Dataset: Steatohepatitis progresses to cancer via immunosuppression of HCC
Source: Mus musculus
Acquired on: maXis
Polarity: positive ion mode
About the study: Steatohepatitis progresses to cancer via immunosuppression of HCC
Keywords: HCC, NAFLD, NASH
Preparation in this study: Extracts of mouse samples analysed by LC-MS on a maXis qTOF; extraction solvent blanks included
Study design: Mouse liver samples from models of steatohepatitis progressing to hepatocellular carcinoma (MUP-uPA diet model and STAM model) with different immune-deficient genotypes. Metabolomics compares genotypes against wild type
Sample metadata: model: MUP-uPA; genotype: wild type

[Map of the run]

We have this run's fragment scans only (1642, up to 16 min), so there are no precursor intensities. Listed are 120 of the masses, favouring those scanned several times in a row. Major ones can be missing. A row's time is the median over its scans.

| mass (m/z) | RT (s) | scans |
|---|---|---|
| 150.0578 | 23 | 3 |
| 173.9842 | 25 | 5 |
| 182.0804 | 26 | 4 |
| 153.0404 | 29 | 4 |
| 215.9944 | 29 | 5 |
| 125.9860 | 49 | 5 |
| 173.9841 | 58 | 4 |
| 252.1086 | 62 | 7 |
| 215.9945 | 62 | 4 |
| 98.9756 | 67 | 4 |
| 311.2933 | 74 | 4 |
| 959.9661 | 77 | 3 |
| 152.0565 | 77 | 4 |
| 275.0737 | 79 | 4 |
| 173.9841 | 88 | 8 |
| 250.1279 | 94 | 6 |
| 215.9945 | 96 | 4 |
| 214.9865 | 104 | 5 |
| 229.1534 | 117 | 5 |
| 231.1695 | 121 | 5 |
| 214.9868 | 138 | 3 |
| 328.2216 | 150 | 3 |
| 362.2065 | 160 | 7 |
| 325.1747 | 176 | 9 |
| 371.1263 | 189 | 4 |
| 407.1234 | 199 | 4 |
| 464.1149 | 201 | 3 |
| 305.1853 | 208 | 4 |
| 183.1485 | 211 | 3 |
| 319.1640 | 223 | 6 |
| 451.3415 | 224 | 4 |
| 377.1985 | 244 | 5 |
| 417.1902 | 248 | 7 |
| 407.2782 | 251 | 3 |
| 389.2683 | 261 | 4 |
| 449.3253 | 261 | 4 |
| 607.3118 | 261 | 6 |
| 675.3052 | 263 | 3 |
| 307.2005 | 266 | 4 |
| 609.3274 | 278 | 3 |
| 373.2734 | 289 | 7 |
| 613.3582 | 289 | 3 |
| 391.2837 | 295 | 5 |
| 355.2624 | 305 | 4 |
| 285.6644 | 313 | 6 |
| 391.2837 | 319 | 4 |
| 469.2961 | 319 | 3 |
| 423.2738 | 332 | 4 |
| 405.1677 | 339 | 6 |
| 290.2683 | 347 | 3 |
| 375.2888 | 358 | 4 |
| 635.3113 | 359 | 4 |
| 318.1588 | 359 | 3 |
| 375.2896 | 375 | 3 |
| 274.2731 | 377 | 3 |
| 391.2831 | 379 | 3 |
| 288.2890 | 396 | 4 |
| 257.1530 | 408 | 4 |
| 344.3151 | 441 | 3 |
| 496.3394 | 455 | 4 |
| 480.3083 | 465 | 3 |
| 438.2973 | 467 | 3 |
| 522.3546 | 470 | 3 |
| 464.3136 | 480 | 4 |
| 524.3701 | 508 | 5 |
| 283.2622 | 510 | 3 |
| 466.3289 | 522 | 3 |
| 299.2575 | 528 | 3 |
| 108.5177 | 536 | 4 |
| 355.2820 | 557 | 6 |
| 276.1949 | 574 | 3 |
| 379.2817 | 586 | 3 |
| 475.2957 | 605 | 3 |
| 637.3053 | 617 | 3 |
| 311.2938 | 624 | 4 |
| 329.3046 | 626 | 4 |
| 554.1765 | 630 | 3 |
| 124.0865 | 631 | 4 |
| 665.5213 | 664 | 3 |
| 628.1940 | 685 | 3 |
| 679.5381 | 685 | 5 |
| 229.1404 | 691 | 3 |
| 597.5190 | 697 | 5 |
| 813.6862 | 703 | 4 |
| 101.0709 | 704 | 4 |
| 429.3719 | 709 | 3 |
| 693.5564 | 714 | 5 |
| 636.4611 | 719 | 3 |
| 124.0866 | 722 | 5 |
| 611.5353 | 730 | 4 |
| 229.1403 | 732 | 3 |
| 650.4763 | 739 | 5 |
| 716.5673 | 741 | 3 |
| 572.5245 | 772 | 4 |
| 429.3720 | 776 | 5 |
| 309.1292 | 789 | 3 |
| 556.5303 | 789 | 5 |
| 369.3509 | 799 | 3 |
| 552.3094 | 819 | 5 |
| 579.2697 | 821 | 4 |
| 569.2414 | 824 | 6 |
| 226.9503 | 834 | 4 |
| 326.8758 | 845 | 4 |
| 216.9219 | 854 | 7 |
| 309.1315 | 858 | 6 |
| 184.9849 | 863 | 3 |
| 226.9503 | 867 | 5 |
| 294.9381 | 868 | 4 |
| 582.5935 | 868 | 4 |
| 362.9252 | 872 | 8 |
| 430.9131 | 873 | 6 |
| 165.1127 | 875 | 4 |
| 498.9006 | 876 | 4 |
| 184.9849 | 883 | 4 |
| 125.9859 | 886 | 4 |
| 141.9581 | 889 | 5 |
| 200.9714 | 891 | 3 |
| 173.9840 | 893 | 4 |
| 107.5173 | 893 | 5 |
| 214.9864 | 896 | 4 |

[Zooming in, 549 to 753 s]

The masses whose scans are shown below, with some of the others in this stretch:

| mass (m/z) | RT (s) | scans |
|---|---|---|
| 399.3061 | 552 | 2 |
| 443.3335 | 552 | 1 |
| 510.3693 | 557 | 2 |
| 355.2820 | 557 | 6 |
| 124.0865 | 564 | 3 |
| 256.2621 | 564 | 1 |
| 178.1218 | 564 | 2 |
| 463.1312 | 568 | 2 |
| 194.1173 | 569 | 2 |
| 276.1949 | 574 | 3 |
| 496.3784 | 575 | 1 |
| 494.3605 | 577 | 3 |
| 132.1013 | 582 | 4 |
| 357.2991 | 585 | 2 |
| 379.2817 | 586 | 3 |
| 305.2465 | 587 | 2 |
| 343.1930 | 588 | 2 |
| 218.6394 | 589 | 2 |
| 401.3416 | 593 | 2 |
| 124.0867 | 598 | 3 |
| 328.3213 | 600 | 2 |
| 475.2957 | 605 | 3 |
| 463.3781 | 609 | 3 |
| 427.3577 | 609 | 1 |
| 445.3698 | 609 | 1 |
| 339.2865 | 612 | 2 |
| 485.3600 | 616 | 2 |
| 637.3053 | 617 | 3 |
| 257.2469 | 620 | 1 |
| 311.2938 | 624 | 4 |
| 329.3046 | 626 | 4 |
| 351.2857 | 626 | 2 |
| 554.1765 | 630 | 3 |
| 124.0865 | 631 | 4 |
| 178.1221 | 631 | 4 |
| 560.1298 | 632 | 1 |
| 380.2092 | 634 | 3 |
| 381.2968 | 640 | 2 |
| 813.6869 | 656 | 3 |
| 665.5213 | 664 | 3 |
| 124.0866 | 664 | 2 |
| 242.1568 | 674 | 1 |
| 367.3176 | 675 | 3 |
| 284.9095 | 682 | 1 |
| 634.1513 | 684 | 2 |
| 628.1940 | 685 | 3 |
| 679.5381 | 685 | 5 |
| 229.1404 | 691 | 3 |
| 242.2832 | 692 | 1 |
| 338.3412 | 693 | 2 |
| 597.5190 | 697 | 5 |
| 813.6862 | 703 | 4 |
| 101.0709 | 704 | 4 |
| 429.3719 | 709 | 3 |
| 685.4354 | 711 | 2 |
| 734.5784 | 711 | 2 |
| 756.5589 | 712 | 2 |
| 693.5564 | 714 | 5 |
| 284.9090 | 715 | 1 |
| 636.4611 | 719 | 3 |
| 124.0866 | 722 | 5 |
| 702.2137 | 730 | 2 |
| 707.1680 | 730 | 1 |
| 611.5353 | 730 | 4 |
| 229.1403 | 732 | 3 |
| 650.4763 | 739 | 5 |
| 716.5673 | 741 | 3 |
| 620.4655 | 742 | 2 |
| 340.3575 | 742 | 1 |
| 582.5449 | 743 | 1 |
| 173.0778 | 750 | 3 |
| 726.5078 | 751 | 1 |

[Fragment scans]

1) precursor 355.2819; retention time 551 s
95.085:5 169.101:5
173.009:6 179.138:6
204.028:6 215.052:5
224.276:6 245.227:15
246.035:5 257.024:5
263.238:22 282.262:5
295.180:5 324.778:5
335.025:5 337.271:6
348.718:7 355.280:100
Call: Losses from the precursor: H2O to 337.271.

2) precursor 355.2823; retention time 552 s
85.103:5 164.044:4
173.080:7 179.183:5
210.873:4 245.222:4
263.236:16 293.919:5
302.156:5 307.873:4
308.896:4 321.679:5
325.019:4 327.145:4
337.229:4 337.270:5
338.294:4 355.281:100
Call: Composition C21H39O4+; not identified further. This scan alone may not settle the call.

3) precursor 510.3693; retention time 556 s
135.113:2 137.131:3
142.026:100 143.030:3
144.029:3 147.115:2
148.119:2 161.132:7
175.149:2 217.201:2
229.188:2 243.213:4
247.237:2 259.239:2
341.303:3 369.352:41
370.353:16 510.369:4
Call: [M+H]+ of C29H52NO4P; probably CC(C)CCCC(C)C1CCC2C3CC=C4CC(OP(=O)(O)OCCN)CCC4(C)C3CCC12C or a near isomer. Likely class: Steroids and steroid derivatives.
Structure candidates for C29H52NO4P [M+H]+, most likely first: CC(C)CCCC(C)C1CCC2C3CC=C4CC(OP(=O)(O)OCCN)CCC4(C)C3CCC12C: 0.35; none of these: 0.65
Annotated peaks: 142.026 = C2H9NO4P+; 161.132 = C12H17+; 369.352 = C27H45+; 510.369 = C29H53NO4P+ precursor

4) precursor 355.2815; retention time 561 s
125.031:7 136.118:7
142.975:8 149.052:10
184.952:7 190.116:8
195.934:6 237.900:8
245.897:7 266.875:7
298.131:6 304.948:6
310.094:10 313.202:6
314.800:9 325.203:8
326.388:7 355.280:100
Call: Best ion formula, uncertain: C21H39O4+. This scan alone may not settle the call.

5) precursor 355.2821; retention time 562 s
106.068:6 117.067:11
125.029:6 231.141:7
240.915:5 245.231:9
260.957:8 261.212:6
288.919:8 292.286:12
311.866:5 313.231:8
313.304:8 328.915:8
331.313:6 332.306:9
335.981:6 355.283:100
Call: Best ion formula, uncertain: C21H39O4+. This scan alone may not settle the call.

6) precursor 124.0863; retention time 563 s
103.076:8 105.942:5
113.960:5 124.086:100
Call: Best ion formula, uncertain: C6H10N3+.

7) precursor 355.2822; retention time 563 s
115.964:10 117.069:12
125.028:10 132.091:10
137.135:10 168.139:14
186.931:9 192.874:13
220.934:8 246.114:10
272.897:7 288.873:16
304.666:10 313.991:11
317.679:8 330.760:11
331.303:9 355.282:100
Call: Best ion formula, uncertain: C21H39O4+. This scan alone may not settle the call.

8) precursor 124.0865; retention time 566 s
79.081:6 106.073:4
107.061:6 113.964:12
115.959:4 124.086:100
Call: Best ion formula, uncertain: C6H10N3+. This scan alone may not settle the call.

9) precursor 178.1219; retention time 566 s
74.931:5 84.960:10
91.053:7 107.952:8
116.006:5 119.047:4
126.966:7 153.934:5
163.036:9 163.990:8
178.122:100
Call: Best ion formula, uncertain: C11H16NO+. This scan alone may not settle the call.

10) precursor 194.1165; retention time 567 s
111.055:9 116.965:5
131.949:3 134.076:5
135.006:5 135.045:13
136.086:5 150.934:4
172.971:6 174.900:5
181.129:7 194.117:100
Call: Composition C11H16NO2+; not identified further. This scan alone may not settle the call.

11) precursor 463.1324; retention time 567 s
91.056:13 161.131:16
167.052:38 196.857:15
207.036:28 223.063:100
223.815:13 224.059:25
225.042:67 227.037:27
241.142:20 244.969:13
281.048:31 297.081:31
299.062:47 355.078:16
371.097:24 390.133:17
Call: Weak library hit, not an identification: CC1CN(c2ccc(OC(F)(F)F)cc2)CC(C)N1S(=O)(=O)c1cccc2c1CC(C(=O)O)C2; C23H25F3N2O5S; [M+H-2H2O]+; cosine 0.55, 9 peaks.

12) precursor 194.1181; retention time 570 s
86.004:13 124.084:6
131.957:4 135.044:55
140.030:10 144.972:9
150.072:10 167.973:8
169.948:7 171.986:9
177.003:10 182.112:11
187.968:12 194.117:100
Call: Best ion formula, uncertain: C11H16NO2+.

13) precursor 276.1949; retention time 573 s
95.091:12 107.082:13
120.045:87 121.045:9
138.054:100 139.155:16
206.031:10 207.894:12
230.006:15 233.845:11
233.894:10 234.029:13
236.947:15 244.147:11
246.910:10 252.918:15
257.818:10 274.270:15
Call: Ion C17H26NO2+, likely [M+H]+ of C17H25NO2; structure open.
Structure candidates for C17H25NO2 [M+H]+, most likely first: Menthyl anthranilate, CC1CCC(C(C)C)C(OC(=O)c2ccccc2N)C1: 0.33; Citronellyl anthranilate, CC(C)=CCCC(C)CCOC(=O)c1ccccc1N: 0.04; none of these: 0.63
Annotated peaks: 120.045 = C7H6NO+; 138.054 = C7H8NO2+

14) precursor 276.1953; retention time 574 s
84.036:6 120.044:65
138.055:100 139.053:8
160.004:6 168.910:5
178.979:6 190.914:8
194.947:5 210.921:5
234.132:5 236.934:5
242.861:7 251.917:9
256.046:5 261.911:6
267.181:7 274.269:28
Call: [M+H]+ of C17H25NO2, probably Menthyl anthranilate, CC1CCC(C(C)C)C(OC(=O)c2ccccc2N)C1. Likely class: Prenol lipids.
Structure candidates for C17H25NO2 [M+H]+, most likely first: Menthyl anthranilate, CC1CCC(C(C)C)C(OC(=O)c2ccccc2N)C1: 0.70; Citronellyl anthranilate, CC(C)=CCCC(C)CCOC(=O)c1ccccc1N: 0.05; none of these: 0.25
Annotated peaks: 120.044 = C7H6NO+ (*C(=O)c1ccccc1N); 138.055 = C7H8NO2+ (*OC(=O)c1ccccc1N); 139.053 = C11H7+

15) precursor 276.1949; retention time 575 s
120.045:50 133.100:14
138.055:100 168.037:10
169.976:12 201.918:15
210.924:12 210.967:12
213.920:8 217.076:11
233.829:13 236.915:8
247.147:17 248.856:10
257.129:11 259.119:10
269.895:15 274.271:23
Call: Ion C17H26NO2+, likely [M+H]+ of C17H25NO2; structure open.
Structure candidates for C17H25NO2 [M+H]+, most likely first: Menthyl anthranilate, CC1CCC(C(C)C)C(OC(=O)c2ccccc2N)C1: 0.36; Citronellyl anthranilate, CC(C)=CCCC(C)CCOC(=O)c1ccccc1N: 0.05; none of these: 0.59
Annotated peaks: 120.045 = C7H6NO+; 133.100 = C10H13+; 138.055 = C7H8NO2+

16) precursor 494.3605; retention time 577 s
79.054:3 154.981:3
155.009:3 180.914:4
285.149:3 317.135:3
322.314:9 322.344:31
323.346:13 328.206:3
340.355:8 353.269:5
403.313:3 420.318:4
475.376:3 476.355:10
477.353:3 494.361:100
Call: Tentatively the lipid LPE O-20:1 (C25H52NO6P, [M+H]+).

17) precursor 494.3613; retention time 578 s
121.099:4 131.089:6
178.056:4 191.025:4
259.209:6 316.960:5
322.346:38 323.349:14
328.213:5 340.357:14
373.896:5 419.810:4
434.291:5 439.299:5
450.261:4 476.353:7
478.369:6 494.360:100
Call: Best ion formula, uncertain: C25H53NO6P+.

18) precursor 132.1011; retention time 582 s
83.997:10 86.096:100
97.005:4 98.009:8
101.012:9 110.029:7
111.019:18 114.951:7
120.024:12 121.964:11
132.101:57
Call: Ion C6H14NO2+, likely [M+H]+ of C6H13NO2; structure open. Likely class: Carboxylic acids and derivatives. This scan alone may not settle the call.
Structure candidates for C6H13NO2 [M+H]+, most likely first: Leucine, CC(C)CC(N)C(=O)O: 0.16; Isoleucine, CCC(C)C(N)C(=O)O: 0.03; none of these: 0.81
Annotated peaks: 86.096 = C5H12N+ (CH2O2 lost); 132.101 = C6H14NO2+ precursor

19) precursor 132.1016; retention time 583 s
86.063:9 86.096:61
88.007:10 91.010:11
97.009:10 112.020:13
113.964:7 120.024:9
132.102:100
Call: Composition C6H14NO2+; not identified further. This scan alone may not settle the call.

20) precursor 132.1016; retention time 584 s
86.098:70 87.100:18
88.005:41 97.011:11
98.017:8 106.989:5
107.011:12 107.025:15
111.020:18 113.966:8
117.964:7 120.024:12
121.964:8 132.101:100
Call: Ion C6H14NO2+, likely [M+H]+ of C6H13NO2; structure open.

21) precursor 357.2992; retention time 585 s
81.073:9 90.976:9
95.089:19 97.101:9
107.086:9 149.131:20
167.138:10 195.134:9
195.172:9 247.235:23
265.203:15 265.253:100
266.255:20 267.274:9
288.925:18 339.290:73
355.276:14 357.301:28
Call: Ion C21H41O4+, likely [M+H]+ of C21H40O4; structure open.
Annotated peaks: 97.101 = C7H13+; 107.086 = C8H11+; 265.253 = C18H33O+ (C3H8O3 lost); 339.290 = C21H39O3+ (H2O lost); 357.301 = C21H41O4+ precursor

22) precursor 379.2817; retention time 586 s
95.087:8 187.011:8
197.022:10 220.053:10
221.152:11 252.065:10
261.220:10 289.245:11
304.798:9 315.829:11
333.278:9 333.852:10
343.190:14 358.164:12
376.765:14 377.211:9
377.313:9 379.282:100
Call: Appears at about the same time as scan 21, and the two masses fit one molecule, C21H40O4, as [M+H]+ there and [M+Na]+ here. The ion is then C21H40NaO4+.

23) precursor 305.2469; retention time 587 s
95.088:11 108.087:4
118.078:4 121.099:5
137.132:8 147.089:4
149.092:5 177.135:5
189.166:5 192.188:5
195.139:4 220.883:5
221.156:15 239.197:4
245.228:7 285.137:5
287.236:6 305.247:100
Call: Best ion formula, uncertain: C20H33O2+.

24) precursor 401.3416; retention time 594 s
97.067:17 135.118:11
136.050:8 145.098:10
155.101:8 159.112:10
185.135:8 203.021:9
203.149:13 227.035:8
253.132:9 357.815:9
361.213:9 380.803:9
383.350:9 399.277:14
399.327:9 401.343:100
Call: Best ion formula, uncertain: C27H45O2+.

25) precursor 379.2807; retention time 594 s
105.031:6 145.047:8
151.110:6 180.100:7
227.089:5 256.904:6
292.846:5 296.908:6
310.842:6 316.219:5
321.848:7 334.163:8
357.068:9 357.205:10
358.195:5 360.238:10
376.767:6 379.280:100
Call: Elutes with scan 21, and together they fit one molecule, C21H40O4, as [M+H]+ there and [M+Na]+ here. That would make the ion C21H40NaO4+.

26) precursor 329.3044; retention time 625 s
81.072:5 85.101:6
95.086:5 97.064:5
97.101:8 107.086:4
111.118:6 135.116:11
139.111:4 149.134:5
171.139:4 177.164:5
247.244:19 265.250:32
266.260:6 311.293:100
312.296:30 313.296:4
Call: Ion C20H41O3+, likely [M+H]+ of C20H40O3; structure open. Likely class: Fatty Acyls.
Structure candidates for C20H40O3 [M+H]+, most likely first: ethyl 12-hydroxyoctadecanoate, CCCCCCC(O)CCCCCCCCCCC(=O)OCC: 0.09; ethyl 10-hydroxyoctadecanoate, CCCCCCCCC(O)CCCCCCCCC(=O)OCC: 0.07; ethyl 9-hydroxyoctadecanoate, CCCCCCCCCC(O)CCCCCCCC(=O)OCC: 0.06; none of these: 0.78
Annotated peaks: 85.101 = C6H13+; 95.086 = C7H11+; 97.064 = C6H9O+; 97.101 = C7H13+; 107.086 = C8H11+; 111.118 = C8H15+; 135.116 = C10H15+; 139.111 = C9H15O+; 149.134 = C11H17+; 177.164 = C13H21+; 247.244 = C18H31+; 265.250 = C18H33O+; 311.293 = C20H39O2+ (H2O lost)

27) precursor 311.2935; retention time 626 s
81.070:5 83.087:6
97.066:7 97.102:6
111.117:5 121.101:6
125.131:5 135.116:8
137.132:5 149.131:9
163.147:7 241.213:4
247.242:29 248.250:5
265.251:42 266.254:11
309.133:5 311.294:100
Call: Elutes with scan 26, and the two masses fit one molecule, C20H40O3, as [M+H]+ there and [M+H-H2O]+ here. So this ion is probably C20H39O2+.
Annotated peaks: 81.070 = C6H9+; 97.066 = C6H9O+; 97.102 = C7H13+; 111.117 = C8H15+; 121.101 = C9H13+; 135.116 = C10H15+; 137.132 = C10H17+; 163.147 = C12H19+; 247.242 = C18H31+; 265.251 = C18H33O+ (C2H6O lost); 311.294 = C20H39O2+ precursor

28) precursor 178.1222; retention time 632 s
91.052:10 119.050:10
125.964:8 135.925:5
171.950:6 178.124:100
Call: Composition C11H16NO+; not identified further.
Annotated peaks: 91.052 = C7H7+ (C4H9NO lost); 119.050 = C8H7O+ (C3H9N lost); 178.124 = C11H16NO+ precursor

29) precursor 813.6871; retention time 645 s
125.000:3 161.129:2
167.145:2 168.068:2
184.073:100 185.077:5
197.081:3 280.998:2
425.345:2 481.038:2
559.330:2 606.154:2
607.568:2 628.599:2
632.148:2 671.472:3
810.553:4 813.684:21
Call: SM 42:2;O2, C47H93N2O6P, [M+H]+; sphingomyelin by its class-specific fragments. Only the total of carbons and double bonds is known.
Annotated peaks: 184.073 = C5H15NO4P+; 813.684 = C47H94N2O6P+ precursor

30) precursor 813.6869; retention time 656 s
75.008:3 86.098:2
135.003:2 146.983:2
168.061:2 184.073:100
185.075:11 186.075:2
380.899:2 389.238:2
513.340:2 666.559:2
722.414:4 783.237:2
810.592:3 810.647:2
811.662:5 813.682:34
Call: Level 3: SM 42:2;O2 | C47H93N2O6P | [M+H]+. Only the total of carbons and double bonds is known.
Annotated peaks: 184.073 = C5H15NO4P+; 813.682 = C47H94N2O6P+ precursor

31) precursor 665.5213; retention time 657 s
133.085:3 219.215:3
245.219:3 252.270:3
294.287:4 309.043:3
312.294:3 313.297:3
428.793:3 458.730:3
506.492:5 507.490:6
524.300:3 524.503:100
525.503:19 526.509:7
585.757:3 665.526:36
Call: Ion C35H74N2O7P+, likely [M+H]+ of C35H73N2O7P; structure open. Likely class: Organic phosphoric acids and derivatives.
Annotated peaks: 506.492 = C33H64NO2+; 507.490 = C32H63N2O2+; 524.503 = C33H66NO3+; 665.526 = C35H74N2O7P+ precursor

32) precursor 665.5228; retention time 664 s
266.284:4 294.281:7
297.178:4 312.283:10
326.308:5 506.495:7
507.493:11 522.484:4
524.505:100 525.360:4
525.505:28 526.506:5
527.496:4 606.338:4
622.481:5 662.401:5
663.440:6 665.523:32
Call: Ion C35H74N2O7P+, likely [M+H]+ of C35H73N2O7P; structure open. Likely class: Organic phosphoric acids and derivatives.
Annotated peaks: 294.281 = C19H36NO+; 326.308 = C20H40NO2+; 506.495 = C33H64NO2+; 524.505 = C33H66NO3+; 622.481 = C33H69NO7P+ (C2H5N lost); 665.523 = C35H74N2O7P+ precursor

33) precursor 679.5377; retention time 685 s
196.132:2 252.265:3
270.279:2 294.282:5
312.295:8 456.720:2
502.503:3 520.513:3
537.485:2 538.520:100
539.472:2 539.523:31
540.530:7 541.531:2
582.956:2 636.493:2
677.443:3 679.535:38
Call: Ion C36H76N2O7P+, likely [M+H]+ of C36H75N2O7P; structure open. Likely class: Organic phosphoric acids and derivatives.
Annotated peaks: 538.520 = C34H68NO3+; 679.535 = C36H76N2O7P+ precursor

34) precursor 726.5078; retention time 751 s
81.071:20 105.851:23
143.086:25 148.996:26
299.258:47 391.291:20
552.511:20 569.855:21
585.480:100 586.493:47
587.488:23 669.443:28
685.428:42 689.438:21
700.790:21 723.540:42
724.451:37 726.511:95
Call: Lipid: PE 35:4 (C40H72NO8P, [M+H]+). Only the total of carbons and double bonds is known.
Annotated peaks: 81.071 = C6H9+; 143.086 = C11H11+; 299.258 = C18H35O3+; 552.511 = C38H66NO+; 586.493 = C34H69NO4P+; 669.443 = C37H66O8P+ (C3H7N lost); 726.511 = C40H73NO8P+ precursor

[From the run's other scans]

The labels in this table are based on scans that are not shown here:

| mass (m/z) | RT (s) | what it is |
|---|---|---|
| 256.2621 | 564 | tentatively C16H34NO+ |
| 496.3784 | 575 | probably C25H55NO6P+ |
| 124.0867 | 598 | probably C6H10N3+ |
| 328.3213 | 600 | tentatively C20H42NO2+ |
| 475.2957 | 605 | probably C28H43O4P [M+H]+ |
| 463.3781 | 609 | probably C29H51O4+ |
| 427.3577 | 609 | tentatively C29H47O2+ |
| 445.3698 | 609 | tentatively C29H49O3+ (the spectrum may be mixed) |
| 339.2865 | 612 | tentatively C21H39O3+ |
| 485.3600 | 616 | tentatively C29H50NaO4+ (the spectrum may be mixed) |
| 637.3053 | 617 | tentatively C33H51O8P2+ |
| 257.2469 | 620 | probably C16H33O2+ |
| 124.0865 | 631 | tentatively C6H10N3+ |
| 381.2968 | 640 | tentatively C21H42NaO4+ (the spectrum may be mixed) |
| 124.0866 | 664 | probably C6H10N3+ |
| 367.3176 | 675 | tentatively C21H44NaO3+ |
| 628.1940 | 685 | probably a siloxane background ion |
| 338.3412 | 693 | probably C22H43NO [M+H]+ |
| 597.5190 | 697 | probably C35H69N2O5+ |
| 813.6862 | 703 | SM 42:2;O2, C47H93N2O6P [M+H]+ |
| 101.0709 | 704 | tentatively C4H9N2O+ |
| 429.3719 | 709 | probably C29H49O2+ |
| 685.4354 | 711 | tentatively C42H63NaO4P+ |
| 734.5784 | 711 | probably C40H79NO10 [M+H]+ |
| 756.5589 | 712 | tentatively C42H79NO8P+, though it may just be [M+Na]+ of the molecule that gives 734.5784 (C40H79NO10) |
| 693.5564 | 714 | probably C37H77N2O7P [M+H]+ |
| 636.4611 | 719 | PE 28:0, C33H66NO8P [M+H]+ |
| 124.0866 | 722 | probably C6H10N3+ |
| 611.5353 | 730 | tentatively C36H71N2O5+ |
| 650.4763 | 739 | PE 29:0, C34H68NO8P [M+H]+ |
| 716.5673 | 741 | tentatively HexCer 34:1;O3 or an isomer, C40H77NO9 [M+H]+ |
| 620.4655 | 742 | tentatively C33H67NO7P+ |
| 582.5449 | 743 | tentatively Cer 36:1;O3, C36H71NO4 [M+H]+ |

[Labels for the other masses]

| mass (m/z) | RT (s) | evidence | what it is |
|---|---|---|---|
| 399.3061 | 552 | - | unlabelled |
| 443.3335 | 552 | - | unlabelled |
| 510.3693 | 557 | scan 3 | likely CC(C)CCCC(C)C1CCC2C3CC=C4CC(OP(=O)(O)OCCN)CCC4(C)C3CCC12C or an isomer, C29H52NO4P [M+H]+ |
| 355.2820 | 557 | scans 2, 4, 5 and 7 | probably C21H39O4+ |
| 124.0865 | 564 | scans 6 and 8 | tentatively C6H10N3+ |
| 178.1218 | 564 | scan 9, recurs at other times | tentatively C11H16NO+ (perhaps background, or a peak's tail) |
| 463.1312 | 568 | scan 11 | unlabelled |
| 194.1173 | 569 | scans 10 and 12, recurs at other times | probably C11H16NO2+ (perhaps background, or a peak's tail) |
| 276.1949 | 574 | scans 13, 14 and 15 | likely Menthyl anthranilate, C17H25NO2 [M+H]+ |
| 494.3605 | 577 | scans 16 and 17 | tentatively LPE O-20:1, C25H52NO6P [M+H]+ |
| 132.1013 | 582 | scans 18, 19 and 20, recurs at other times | probably C6H13NO2 [M+H]+ (perhaps background, or a peak's tail) |
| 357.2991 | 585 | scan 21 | probably C21H40O4 [M+H]+ |
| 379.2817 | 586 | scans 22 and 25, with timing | probably [M+Na]+ of the molecule that gives 357.2991 (C21H40O4) |
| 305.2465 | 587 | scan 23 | tentatively C20H33O2+ |
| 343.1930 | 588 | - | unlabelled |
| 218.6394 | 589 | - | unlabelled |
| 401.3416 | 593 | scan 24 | tentatively C27H45O2+ |
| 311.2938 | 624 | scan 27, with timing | probably [M+H-H2O]+ of the molecule that gives 329.3046 (C20H40O3) |
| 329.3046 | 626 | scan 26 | probably C20H40O3 [M+H]+ |
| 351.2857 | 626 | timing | probably [M+Na]+ of the molecule that gives 329.3046 (C20H40O3) |
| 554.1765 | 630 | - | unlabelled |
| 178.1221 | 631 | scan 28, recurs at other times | C11H16NO+ (perhaps background, or a peak's tail) |
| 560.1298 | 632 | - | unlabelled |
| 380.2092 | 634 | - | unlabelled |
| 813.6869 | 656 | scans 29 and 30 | SM 42:2;O2, C47H93N2O6P [M+H]+ |
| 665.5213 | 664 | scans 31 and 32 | probably C35H73N2O7P [M+H]+ |
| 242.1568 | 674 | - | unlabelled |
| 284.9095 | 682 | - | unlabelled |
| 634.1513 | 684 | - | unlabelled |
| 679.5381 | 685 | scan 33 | probably C36H75N2O7P [M+H]+ |
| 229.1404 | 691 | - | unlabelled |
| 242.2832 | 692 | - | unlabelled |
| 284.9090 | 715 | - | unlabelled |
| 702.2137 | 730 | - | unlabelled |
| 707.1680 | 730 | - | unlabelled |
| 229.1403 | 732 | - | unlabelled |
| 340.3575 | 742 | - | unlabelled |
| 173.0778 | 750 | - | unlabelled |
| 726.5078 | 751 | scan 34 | PE 35:4, C40H72NO8P [M+H]+ |

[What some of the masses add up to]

- At 585 s, 2 masses probably come from one molecule, C21H40O4: 357.2991 [M+H]+ and 379.2817 [M+Na]+.
- At 626 s, 3 masses probably come from one molecule, C20H40O3: 329.3046 [M+H]+, 351.2857 [M+Na]+ and 311.2938 [M+H-H2O]+.